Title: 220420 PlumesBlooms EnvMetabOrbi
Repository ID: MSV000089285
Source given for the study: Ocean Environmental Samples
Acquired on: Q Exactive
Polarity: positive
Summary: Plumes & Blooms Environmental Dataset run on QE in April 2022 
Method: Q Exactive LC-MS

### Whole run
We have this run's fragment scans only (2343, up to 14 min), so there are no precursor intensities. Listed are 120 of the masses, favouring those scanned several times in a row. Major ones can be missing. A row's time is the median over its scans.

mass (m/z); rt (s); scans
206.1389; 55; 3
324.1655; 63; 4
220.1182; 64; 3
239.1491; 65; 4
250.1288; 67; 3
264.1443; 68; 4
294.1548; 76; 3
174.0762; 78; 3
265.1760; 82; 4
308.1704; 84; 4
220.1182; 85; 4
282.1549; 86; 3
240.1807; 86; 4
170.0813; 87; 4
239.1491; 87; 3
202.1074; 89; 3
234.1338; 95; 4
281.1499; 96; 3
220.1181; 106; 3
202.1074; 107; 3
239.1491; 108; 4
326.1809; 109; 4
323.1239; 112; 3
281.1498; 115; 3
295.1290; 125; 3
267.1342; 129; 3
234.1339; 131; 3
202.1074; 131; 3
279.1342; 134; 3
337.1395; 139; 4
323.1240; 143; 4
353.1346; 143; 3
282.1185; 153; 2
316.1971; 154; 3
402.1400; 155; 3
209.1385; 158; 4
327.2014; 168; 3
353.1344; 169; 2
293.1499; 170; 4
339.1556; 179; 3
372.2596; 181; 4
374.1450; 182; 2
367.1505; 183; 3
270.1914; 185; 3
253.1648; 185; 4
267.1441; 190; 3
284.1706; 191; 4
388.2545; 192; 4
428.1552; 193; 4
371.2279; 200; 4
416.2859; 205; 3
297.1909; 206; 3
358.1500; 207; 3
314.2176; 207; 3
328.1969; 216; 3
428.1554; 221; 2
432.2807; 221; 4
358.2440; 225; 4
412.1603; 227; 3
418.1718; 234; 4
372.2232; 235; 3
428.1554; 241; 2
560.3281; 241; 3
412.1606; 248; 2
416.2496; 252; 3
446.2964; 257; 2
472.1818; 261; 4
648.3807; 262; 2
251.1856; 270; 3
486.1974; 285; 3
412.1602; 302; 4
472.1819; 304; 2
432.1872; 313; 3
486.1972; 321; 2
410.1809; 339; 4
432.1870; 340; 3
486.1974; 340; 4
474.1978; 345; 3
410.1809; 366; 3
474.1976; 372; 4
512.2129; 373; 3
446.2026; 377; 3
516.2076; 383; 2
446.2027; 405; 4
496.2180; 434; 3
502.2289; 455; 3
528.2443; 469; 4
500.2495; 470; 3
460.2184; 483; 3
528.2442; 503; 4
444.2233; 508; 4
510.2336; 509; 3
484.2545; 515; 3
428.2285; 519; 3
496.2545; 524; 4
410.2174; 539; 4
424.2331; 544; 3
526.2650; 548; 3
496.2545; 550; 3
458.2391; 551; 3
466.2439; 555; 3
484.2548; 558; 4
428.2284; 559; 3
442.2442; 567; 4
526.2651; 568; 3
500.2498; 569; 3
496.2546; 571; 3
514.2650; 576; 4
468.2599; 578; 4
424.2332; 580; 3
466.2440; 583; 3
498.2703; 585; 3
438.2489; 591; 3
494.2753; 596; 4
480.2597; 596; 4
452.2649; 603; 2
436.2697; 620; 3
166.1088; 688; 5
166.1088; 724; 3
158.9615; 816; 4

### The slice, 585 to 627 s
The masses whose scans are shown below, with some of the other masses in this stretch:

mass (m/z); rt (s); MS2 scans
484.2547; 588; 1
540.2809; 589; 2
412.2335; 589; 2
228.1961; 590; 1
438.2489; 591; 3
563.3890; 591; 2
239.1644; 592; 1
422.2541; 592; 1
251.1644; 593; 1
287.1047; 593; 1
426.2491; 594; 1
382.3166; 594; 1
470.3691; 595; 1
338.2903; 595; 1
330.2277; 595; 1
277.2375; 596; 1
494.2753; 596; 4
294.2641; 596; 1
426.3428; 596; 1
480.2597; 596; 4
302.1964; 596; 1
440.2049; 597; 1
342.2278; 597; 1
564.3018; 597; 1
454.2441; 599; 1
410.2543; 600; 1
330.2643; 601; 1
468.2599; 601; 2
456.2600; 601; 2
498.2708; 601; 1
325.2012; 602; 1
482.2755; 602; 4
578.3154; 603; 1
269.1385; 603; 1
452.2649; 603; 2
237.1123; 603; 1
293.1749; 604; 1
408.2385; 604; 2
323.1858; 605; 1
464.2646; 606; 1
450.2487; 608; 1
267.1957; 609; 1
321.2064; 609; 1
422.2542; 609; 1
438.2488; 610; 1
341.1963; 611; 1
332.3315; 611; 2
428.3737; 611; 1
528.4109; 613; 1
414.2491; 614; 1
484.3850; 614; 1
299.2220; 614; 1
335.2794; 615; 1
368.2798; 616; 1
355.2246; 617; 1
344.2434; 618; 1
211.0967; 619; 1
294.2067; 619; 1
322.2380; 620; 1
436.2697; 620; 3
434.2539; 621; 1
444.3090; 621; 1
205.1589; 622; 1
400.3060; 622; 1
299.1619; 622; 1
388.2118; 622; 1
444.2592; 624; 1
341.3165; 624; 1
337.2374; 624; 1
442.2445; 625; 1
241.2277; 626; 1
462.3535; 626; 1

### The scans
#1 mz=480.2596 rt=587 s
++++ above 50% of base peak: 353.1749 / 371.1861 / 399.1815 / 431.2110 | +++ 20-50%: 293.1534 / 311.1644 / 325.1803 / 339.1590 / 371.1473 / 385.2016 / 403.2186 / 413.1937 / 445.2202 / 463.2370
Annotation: Ion formula C25H38NO8+; adduct and structure open.

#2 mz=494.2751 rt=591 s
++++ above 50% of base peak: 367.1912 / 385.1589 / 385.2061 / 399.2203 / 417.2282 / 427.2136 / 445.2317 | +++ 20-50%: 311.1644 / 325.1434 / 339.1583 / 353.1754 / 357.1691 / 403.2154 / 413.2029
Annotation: Ion formula C26H40NO8+; adduct and structure open.

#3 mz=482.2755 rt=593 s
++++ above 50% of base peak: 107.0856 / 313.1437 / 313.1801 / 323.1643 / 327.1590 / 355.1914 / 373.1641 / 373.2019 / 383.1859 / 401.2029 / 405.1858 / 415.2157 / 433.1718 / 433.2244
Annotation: C25H40NO8+; most likely C25H36O8 as [M+NH4]+. No structure assigned. Some main peaks are unassigned, so the spectrum may be mixed.

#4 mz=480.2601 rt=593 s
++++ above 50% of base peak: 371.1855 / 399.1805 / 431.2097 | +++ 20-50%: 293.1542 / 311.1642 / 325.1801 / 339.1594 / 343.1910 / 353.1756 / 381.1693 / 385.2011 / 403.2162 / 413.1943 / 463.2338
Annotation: C25H38NO8+; most likely C25H34O8 as [M+NH4]+. No structure assigned. (p = 0.97).
Peaks: 463.2338: C25H35O8+ (loss of NH3); 399.1805: C23H27O6+; 385.2011: C23H29O5+; 381.1693: C23H25O5+; 371.1855: C22H27O5+; 353.1756: C22H25O4+; 343.1910: C21H27O4+ (loss of C4H11NO4)

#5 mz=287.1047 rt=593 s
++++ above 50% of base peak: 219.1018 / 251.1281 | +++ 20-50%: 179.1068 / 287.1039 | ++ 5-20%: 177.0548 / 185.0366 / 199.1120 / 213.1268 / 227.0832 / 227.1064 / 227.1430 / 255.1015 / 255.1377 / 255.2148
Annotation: Losses from the precursor: HCl to 251.1281, C2H4O2 to 227.0832. Tentative formulas, best first: C14H20ClO4+ 0.11. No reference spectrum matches.

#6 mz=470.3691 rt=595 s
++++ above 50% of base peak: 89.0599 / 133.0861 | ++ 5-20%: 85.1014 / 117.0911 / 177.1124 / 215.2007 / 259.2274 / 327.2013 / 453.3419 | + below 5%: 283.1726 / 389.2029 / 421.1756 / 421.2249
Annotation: [M+NH4]+ of C23H48O8; best candidate, uncertain: CCCCCCCCCOCCOCCOCCOCCOCCOCCOCCO. (p = 0.60). Class: Organooxygen compounds.
Possible structures for C23H48O8 [M+NH4]+ (probability): CCCCCCCCCOCCOCCOCCOCCOCCOCCOCCO, p=0.60; none of these, p=0.40
Peaks: 453.3419: C23H49O8+ (loss of NH3); 327.2013: C14H31O8+ (loss of C9H21N); 215.2007: C13H27O2+; 177.1124: C8H17O4+; 133.0861: C6H13O3+; 117.0911: C6H13O2+; 89.0599: C4H9O2+; 85.1014: C6H13+

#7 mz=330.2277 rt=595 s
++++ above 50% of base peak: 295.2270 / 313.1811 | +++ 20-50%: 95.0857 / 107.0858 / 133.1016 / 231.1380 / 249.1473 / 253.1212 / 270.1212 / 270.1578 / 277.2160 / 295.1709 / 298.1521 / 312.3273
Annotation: Best ion formula, uncertain: C17H32NO5+. This scan alone may not settle the call.

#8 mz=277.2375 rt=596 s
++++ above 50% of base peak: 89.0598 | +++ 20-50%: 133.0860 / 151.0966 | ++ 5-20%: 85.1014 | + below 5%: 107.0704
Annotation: [M+H]+ of C15H32O4, probably 2-[2-(2-nonoxyethoxy)ethoxy]ethanol, CCCCCCCCCOCCOCCOCCO. (p = 0.73).
Possible structures for C15H32O4 [M+H]+ (probability): 2-[2-(2-nonoxyethoxy)ethoxy]ethanol, CCCCCCCCCOCCOCCOCCO, p=0.73; 2-[2-[2-(2-methyloctoxy)ethoxy]ethoxy]ethanol, CCCCCCC(C)COCCOCCOCCO, p=0.03; none of these, p=0.24
Peaks: 151.0966: C6H15O4+ (piece *OCCOCCOCCO); 107.0704: C4H11O3+ (piece *OCCOCCO); 85.1014: C6H13+ (piece *CCCCCC)

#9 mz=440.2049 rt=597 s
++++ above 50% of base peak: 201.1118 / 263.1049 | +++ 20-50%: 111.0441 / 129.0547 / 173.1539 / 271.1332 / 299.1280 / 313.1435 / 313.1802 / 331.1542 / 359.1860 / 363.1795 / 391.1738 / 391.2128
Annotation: By mass alone: 173.1539 C10H21O2+, 129.0547 C6H9O3+, 111.0441 C6H7O2+. Tentative formulas, best first: C23H31NNaO6+ 0.23. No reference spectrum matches.

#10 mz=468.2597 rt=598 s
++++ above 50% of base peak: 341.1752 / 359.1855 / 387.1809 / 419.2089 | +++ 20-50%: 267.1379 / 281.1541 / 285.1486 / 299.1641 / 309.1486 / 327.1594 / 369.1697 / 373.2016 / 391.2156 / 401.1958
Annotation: Ion formula C24H38NO8+; adduct and structure open. (p = 1.00).
Peaks: 401.1958: C23H29O6+; 387.1809: C22H27O6+; 373.2016: C22H29O5+; 369.1697: C22H25O5+; 359.1855: C21H27O5+; 341.1752: C21H25O4+

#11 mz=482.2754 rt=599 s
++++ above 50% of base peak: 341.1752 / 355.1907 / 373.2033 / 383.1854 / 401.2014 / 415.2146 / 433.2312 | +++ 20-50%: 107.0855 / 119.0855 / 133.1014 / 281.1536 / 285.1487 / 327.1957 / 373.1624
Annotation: C25H40NO8+; most likely C25H36O8 as [M+NH4]+. No structure assigned.

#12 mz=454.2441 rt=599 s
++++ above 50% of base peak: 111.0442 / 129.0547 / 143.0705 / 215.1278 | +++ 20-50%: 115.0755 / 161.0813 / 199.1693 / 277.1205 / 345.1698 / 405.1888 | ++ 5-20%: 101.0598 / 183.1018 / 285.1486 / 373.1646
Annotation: C23H36NO8+; most likely C23H32O8 as [M+NH4]+. No structure assigned. (p = 0.71).
Peaks: 373.1646: C21H25O6+; 345.1698: C20H25O5+; 215.1278: C11H19O4+; 199.1693: C12H23O2+; 183.1018: C10H15O3+; 161.0813: C7H13O4+; 143.0705: C7H11O3+; 129.0547: C6H9O3+; 115.0755: C6H11O2+; 111.0442: C6H7O2+; 101.0598: C5H9O2+

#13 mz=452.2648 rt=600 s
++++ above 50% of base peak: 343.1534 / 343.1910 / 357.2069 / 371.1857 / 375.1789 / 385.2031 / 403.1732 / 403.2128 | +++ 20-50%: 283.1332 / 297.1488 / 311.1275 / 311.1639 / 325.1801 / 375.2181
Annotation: Ion formula C24H38NO7+; adduct and structure open.

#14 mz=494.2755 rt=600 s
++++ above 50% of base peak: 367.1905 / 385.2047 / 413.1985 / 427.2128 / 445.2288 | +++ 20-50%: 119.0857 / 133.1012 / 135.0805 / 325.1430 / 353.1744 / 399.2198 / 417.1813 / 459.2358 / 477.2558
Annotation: C26H40NO8+; most likely C26H36O8 as [M+NH4]+. No structure assigned. (p = 0.92).
Peaks: 427.2128: C25H31O6+; 367.1905: C23H27O4+; 135.0805: C9H11O+; 133.1012: C10H13+; 119.0857: C9H11+

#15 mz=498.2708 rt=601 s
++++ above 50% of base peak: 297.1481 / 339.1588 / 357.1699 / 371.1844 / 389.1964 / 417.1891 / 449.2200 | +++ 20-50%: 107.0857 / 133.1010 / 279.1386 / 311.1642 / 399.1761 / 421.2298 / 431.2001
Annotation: Best ion formula, uncertain: C25H40NO9+. (p = 0.56).
Peaks: 389.1964: C22H29O6+; 133.1010: C10H13+; 107.0857: C8H11+

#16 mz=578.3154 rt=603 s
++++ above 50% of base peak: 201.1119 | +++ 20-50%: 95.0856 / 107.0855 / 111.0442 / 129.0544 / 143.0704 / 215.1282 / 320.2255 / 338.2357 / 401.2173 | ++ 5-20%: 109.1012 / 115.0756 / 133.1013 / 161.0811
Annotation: C27H48NO12+; most likely C27H44O12 as [M+NH4]+. No structure assigned. (p = 0.92).
Peaks: 401.2173: C20H33O8+ (loss of C7H15NO4); 215.1282: C11H19O4+; 201.1119: C10H17O4+; 161.0811: C7H13O4+; 143.0704: C7H11O3+; 133.1013: C10H13+; 129.0544: C6H9O3+; 115.0756: C6H11O2+; 111.0442: C6H7O2+; 109.1012: C8H13+; 107.0855: C8H11+; 95.0856: C7H11+

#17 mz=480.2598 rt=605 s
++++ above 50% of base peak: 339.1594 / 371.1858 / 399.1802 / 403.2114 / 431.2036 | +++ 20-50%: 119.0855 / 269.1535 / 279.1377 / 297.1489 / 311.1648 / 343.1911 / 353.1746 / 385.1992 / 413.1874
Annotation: C25H38NO8+; most likely C25H34O8 as [M+NH4]+. No structure assigned. (p = 0.97).
Peaks: 403.2114: C23H31O6+ (loss of C2H7NO2); 399.1802: C23H27O6+; 371.1858: C22H27O5+; 353.1746: C22H25O4+; 343.1911: C21H27O4+ (loss of C4H11NO4); 269.1535: C18H21O2+; 119.0855: C9H11+

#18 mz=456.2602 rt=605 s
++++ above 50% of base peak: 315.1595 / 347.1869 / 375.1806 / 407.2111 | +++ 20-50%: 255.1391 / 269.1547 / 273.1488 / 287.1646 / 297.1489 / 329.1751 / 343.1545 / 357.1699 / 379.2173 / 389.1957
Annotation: C23H38NO8+; most likely C23H34O8 as [M+NH4]+. No structure assigned. (p = 0.96).
Peaks: 389.1957: C22H29O6+; 375.1806: C21H27O6+; 357.1699: C21H25O5+; 347.1869: C20H27O5+; 343.1545: C20H23O5+; 329.1751: C20H25O4+

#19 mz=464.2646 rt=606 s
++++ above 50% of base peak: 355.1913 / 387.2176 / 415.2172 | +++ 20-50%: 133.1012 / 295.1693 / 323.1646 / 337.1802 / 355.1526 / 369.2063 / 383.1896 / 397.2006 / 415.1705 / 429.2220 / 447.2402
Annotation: C25H38NO7+; most likely C25H34O7 as [M+NH4]+. No structure assigned. (p = 0.95).
Peaks: 397.2006: C24H29O5+; 387.2176: C23H31O5+ (loss of C2H7NO2); 369.2063: C23H29O4+; 355.1913: C22H27O4+; 337.1802: C22H25O3+; 133.1012: C10H13+

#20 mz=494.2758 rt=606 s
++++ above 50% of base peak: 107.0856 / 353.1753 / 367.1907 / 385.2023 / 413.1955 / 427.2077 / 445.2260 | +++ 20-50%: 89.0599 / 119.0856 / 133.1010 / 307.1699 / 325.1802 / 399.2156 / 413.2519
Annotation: Ion formula C26H40NO8+; adduct and structure open. (p = 1.00).
Peaks: 413.1955: C24H29O6+; 385.2023: C23H29O5+; 367.1907: C23H27O4+; 133.1010: C10H13+; 119.0856: C9H11+; 107.0856: C8H11+; 89.0599: C4H9O2+

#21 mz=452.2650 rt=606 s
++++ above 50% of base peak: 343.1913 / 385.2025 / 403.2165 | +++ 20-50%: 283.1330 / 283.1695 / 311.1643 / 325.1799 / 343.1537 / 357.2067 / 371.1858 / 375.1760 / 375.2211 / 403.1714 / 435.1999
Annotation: C24H38NO7+; most likely C24H34O7 as [M+NH4]+. No structure assigned. (p = 0.96).
Peaks: 385.2025: C23H29O5+; 371.1858: C22H27O5+; 357.2067: C22H29O4+; 343.1913: C21H27O4+; 325.1799: C21H25O3+

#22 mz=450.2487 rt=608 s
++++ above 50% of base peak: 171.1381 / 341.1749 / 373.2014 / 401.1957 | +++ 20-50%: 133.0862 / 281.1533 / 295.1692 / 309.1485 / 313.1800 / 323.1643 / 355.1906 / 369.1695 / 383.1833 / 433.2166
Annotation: Ion formula C24H36NO7+; adduct and structure open. (p = 0.90).
Peaks: 401.1957: C23H29O6+; 373.2014: C22H29O5+ (loss of C2H7NO2); 369.1695: C22H25O5+; 355.1906: C22H27O4+; 341.1749: C21H25O4+; 323.1643: C21H23O3+; 313.1800: C20H25O3+ (loss of C4H11NO4); 171.1381: C10H19O2+

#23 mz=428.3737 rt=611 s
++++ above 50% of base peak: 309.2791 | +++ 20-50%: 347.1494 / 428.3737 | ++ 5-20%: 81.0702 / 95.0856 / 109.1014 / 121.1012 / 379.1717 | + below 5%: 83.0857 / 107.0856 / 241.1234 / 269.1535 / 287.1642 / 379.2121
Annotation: Ion formula C25H50NO4+; adduct and structure open. (p = 0.94).
Peaks: 428.3737: precursor; 309.2791: C20H37O2+ (loss of C5H13NO2); 121.1012: C9H13+; 109.1014: C8H13+; 107.0856: C8H11+; 95.0856: C7H11+; 83.0857: C6H11+; 81.0702: C6H9+

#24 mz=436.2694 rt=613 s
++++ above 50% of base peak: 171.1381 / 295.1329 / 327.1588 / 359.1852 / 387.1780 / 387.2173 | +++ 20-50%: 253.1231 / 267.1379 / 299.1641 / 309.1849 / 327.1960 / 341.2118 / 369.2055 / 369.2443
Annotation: C24H38NO6+; most likely C24H34O6 as [M+NH4]+. No structure assigned. (p = 0.78).
Possible structures for C24H34O6 [M+NH4]+ (probability): Mexrenoic acid, COC(=O)C1CC2=CC(=O)CCC2(C)C2CCC3(C)C(CCC3(O)CCC(=O)O)C12, p=0.46; none of these, p=0.54
Peaks: 387.2173: C23H31O5+; 369.2055: C23H29O4+; 359.1852: C21H27O5+; 341.2118: C22H29O3+; 327.1960: C21H27O3+; 309.1849: C21H25O2+; 171.1381: C10H19O2+

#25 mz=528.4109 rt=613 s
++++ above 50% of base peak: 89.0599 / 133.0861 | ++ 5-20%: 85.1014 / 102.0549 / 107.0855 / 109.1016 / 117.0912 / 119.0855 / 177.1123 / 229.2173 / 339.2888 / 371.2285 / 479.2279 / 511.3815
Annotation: C26H58NO9+; most likely C26H54O9 as [M+NH4]+. No structure assigned. (p = 0.96). Class: Organooxygen compounds.
Possible structures for C26H54O9 [M+NH4]+ (probability): CCCCCCCCCCOCCOCCOCCOCCOCCOCCOCCOCCO, p=0.46; CC(C)CCCCCCCOCCOCCOCCOCCOCCOCCOCCOCCO, p=0.05; none of these, p=0.49
Peaks: 371.2285: C16H35O9+ (loss of C10H23N); 229.2173: C14H29O2+; 177.1123: C8H17O4+; 133.0861: C6H13O3+; 119.0855: C9H11+; 117.0912: C6H13O2+; 109.1016: C8H13+; 107.0855: C8H11+; 89.0599: C4H9O2+; 85.1014: C6H13+

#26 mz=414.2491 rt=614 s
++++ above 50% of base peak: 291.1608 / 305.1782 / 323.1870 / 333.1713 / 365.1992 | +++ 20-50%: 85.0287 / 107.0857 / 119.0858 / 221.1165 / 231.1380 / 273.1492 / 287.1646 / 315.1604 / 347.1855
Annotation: C21H36NO7+; most likely C21H32O7 as [M+NH4]+. No structure assigned. (p = 0.96).
Peaks: 347.1855: C20H27O5+; 333.1713: C19H25O5+; 315.1604: C19H23O4+; 287.1646: C18H23O3+; 119.0858: C9H11+; 107.0857: C8H11+; 85.0287: C4H5O2+

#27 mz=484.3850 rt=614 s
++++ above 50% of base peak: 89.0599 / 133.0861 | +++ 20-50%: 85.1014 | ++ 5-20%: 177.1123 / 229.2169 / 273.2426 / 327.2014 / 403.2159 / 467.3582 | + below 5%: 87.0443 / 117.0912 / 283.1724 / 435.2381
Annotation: C24H54NO8+; most likely C24H50O8 as [M+NH4]+. No structure assigned. (p = 0.97). Class: Organooxygen compounds.
Possible structures for C24H50O8 [M+NH4]+ (probability): CCCCCCCCCCOCCOCCOCCOCCOCCOCCOCCO, p=0.50; none of these, p=0.50
Peaks: 467.3582: C24H51O8+ (loss of NH3); 327.2014: C14H31O8+ (loss of C10H23N); 229.2169: C14H29O2+; 177.1123: C8H17O4+; 133.0861: C6H13O3+; 117.0912: C6H13O2+; 89.0599: C4H9O2+; 87.0443: C4H7O2+; 85.1014: C6H13+

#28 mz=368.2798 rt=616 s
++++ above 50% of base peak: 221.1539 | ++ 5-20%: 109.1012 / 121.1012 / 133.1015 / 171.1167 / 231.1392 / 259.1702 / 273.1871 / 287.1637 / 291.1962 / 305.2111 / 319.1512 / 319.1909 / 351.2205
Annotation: Ion formula C21H38NO4+; adduct and structure open. (p = 0.95).
Peaks: 305.2111: C19H29O3+; 291.1962: C18H27O3+; 221.1539: C14H21O2+ (loss of C7H17NO2); 171.1167: C13H15+; 133.1015: C10H13+; 121.1012: C9H13+; 109.1012: C8H13+

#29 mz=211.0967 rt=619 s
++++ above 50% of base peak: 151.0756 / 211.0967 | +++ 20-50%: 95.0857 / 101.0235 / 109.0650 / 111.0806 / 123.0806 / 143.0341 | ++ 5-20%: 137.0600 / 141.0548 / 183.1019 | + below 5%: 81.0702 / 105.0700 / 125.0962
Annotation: Ion formula C11H15O4+; adduct and structure open. (p = 1.00).
Peaks: 211.0967: precursor; 183.1019: C10H15O3+ (loss of CO); 151.0756: C9H11O2+ (loss of C2H4O2); 143.0341: C6H7O4+ (loss of C5H8); 141.0548: C7H9O3+ (loss of C4H6O); 137.0600: C8H9O2+ (loss of C3H6O2); 125.0962: C8H13O+ (loss of C3H2O3); 123.0806: C8H11O+ (loss of C3H4O3); 111.0806: C7H11O+ (loss of C4H4O3); 109.0650: C7H9O+ (loss of C4H6O3); 105.0700: C8H9+ (loss of C3H6O4); 101.0235: C4H5O3+ (loss of C7H10O); 95.0857: C7H11+ (loss of C4H4O4); 81.0702: C6H9+ (loss of C5H6O4)

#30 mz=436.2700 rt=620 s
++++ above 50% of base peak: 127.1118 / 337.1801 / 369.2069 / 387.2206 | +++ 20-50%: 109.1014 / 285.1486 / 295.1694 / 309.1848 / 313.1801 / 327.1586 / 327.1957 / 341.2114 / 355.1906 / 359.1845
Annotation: C24H38NO6+; most likely C24H34O6 as [M+NH4]+. No structure assigned. (p = 0.97).
Peaks: 369.2069: C23H29O4+; 359.1845: C21H27O5+; 355.1906: C22H27O4+; 341.2114: C22H29O3+; 337.1801: C22H25O3+; 327.1957: C21H27O3+; 309.1848: C21H25O2+; 127.1118: C8H15O+; 109.1014: C8H13+

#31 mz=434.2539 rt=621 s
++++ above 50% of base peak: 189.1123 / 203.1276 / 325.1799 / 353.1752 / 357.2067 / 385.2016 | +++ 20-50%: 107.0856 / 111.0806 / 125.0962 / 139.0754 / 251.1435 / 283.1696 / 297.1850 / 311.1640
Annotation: C24H36NO6+; most likely C24H32O6 as [M+NH4]+. No structure assigned. (p = 0.97).
Possible structures for C24H32O6 [M+NH4]+ (probability): COC(=O)C1C=C2CC(=O)CCC2(C)C2C(O)CC3(C)C(CCC34CCC(=O)O4)C12, p=0.08; C=C1CC23CC1(CC)CCC2C12CCC(OC(C)=O)C(C)(C(=O)O1)C2C3C(=O)OC, p=0.04; COC(=O)C1=CC(C)(C)CC(CC=CCC2CC(C)(C)C=C(C(=O)OC)C2=O)C1=O, p=0.04; none of these, p=0.84
Peaks: 385.2016: C23H29O5+; 357.2067: C22H29O4+ (loss of C2H7NO2); 353.1752: C22H25O4+; 325.1799: C21H25O3+; 297.1850: C20H25O2+ (loss of C4H11NO4); 283.1696: C19H23O2+ (loss of C5H13NO4); 203.1276: C10H19O4+; 189.1123: C9H17O4+; 139.0754: C8H11O2+; 125.0962: C8H13O+; 111.0806: C7H11O+; 107.0856: C8H11+

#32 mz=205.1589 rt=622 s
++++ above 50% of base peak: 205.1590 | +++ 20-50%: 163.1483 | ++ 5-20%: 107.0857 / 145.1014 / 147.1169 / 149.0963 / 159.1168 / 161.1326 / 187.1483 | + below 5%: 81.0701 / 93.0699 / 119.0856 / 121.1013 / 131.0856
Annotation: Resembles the [M+H-2H2O]+ spectrum of 5-hydroxyculmorin (CC1(C)C(O)CCC2(C)C3C(O)CC2(C)C(O)C31, m/z 219.1743); the precursor differs by -CH2. Ion formula C14H21O+. Treat the relationship as a lead only.
Peaks: 205.1590: precursor; 187.1483: C14H19+ (loss of H2O); 163.1483: C12H19+ (loss of C2H2O); 161.1326: C12H17+ (loss of C2H4O); 159.1168: C12H15+ (loss of C2H6O); 149.0963: C10H13O+ (loss of C4H8); 147.1169: C11H15+ (loss of C3H6O); 145.1014: C11H13+ (loss of C3H8O); 131.0856: C10H11+ (loss of C4H10O); 121.1013: C9H13+ (loss of C5H8O); 119.0856: C9H11+ (loss of C5H10O); 107.0857: C8H11+ (loss of C6H10O); 93.0699: C7H9+ (loss of C7H12O); 81.0701: C6H9+ (loss of C8H12O)

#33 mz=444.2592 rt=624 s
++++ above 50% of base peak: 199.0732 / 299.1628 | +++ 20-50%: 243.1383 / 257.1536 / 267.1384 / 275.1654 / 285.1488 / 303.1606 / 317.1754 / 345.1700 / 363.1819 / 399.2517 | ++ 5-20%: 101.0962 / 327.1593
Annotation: Best ion formula, uncertain: C22H38NO8+.

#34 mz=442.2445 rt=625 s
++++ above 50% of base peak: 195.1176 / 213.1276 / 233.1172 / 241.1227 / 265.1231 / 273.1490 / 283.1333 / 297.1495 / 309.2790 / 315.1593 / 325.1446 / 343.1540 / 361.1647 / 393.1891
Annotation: C22H36NO8+; most likely C22H32O8 as [M+NH4]+. No structure assigned. (p = 0.94).
Peaks: 361.1647: C20H25O6+; 343.1540: C20H23O5+; 325.1446: C20H21O4+; 315.1593: C19H23O4+; 297.1495: C19H21O3+; 241.1227: C16H17O2+; 233.1172: C14H17O3+; 213.1276: C15H17O+; 195.1176: C15H15+

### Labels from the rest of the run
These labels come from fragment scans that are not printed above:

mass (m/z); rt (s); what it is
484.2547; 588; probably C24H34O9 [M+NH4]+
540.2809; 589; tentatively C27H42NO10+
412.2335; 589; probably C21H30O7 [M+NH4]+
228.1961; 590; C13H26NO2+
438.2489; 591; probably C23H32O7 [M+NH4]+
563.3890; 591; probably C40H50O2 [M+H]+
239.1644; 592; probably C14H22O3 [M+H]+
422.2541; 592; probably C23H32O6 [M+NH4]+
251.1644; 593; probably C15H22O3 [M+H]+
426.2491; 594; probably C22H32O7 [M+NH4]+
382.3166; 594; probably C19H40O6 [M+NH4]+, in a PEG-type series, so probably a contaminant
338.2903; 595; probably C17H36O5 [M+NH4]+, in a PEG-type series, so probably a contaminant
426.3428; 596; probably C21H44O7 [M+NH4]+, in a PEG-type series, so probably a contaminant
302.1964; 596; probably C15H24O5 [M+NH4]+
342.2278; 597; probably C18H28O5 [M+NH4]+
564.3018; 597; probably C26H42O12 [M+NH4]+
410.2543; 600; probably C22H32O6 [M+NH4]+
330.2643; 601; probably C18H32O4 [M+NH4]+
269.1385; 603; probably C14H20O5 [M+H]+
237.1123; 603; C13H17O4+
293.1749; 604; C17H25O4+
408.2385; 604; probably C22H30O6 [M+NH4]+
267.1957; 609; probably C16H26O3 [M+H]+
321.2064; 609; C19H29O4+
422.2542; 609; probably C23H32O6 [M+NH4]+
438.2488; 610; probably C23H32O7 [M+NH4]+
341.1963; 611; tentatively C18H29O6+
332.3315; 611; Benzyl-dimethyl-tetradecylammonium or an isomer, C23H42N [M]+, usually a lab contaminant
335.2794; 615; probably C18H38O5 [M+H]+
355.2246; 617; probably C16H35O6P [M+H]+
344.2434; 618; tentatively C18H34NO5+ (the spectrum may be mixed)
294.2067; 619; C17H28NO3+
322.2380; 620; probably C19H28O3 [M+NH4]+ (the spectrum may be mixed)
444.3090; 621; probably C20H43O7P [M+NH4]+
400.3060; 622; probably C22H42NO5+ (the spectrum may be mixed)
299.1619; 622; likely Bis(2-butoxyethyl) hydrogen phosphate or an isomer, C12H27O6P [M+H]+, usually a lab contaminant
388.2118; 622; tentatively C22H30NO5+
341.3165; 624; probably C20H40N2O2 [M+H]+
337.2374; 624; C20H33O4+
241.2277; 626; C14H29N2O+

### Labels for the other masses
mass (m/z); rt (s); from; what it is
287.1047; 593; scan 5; unlabelled
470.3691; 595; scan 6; tentatively CCCCCCCCCOCCOCCOCCOCCOCCOCCOCCO, C23H48O8 [M+NH4]+, usually a lab contaminant
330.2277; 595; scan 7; tentatively C17H32NO5+
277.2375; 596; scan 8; likely 2-[2-(2-nonoxyethoxy)ethoxy]ethanol, C15H32O4 [M+H]+, usually a lab contaminant
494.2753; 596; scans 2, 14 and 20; probably C26H36O8 [M+NH4]+
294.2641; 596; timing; probably [M+NH4]+ of the molecule that gives 277.2375 (likely 2-[2-(2-nonoxyethoxy)ethoxy]ethanol), usually a lab contaminant
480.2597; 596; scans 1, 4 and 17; probably C25H34O8 [M+NH4]+
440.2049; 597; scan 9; unlabelled
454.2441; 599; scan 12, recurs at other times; probably C23H32O8 [M+NH4]+ (perhaps background, or a peak's tail)
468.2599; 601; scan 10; C24H38NO8+
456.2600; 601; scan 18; probably C23H34O8 [M+NH4]+
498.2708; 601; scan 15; tentatively C25H40NO9+
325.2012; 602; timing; probably [M+H]+ of the molecule that gives 342.2278 (C18H28O5)
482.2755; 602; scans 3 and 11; probably C25H36O8 [M+NH4]+ (the spectrum may be mixed)
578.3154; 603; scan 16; probably C27H44O12 [M+NH4]+
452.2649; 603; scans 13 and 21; probably C24H34O7 [M+NH4]+
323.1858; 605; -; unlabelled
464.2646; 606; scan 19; probably C25H34O7 [M+NH4]+
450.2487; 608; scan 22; C24H36NO7+
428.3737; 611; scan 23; C25H50NO4+
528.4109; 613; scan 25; probably C26H54O9 [M+NH4]+
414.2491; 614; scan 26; probably C21H32O7 [M+NH4]+
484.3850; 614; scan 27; probably C24H50O8 [M+NH4]+
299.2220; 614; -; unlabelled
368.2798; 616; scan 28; C21H38NO4+
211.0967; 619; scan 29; C11H15O4+
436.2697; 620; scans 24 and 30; probably C24H34O6 [M+NH4]+
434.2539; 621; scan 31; probably C24H32O6 [M+NH4]+
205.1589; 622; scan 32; C14H21O+
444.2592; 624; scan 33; tentatively C22H38NO8+
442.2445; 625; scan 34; probably C22H32O8 [M+NH4]+
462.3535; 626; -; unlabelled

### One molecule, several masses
- At 596 s, 2 masses probably come from one molecule, likely 2-[2-(2-nonoxyethoxy)ethoxy]ethanol (C15H32O4), usually a lab contaminant: 277.2375 [M+H]+ and 294.2641 [M+NH4]+.
- At 597 s, 2 masses probably come from one molecule, C18H28O5: 342.2278 [M+NH4]+ and 325.2012 [M+H]+.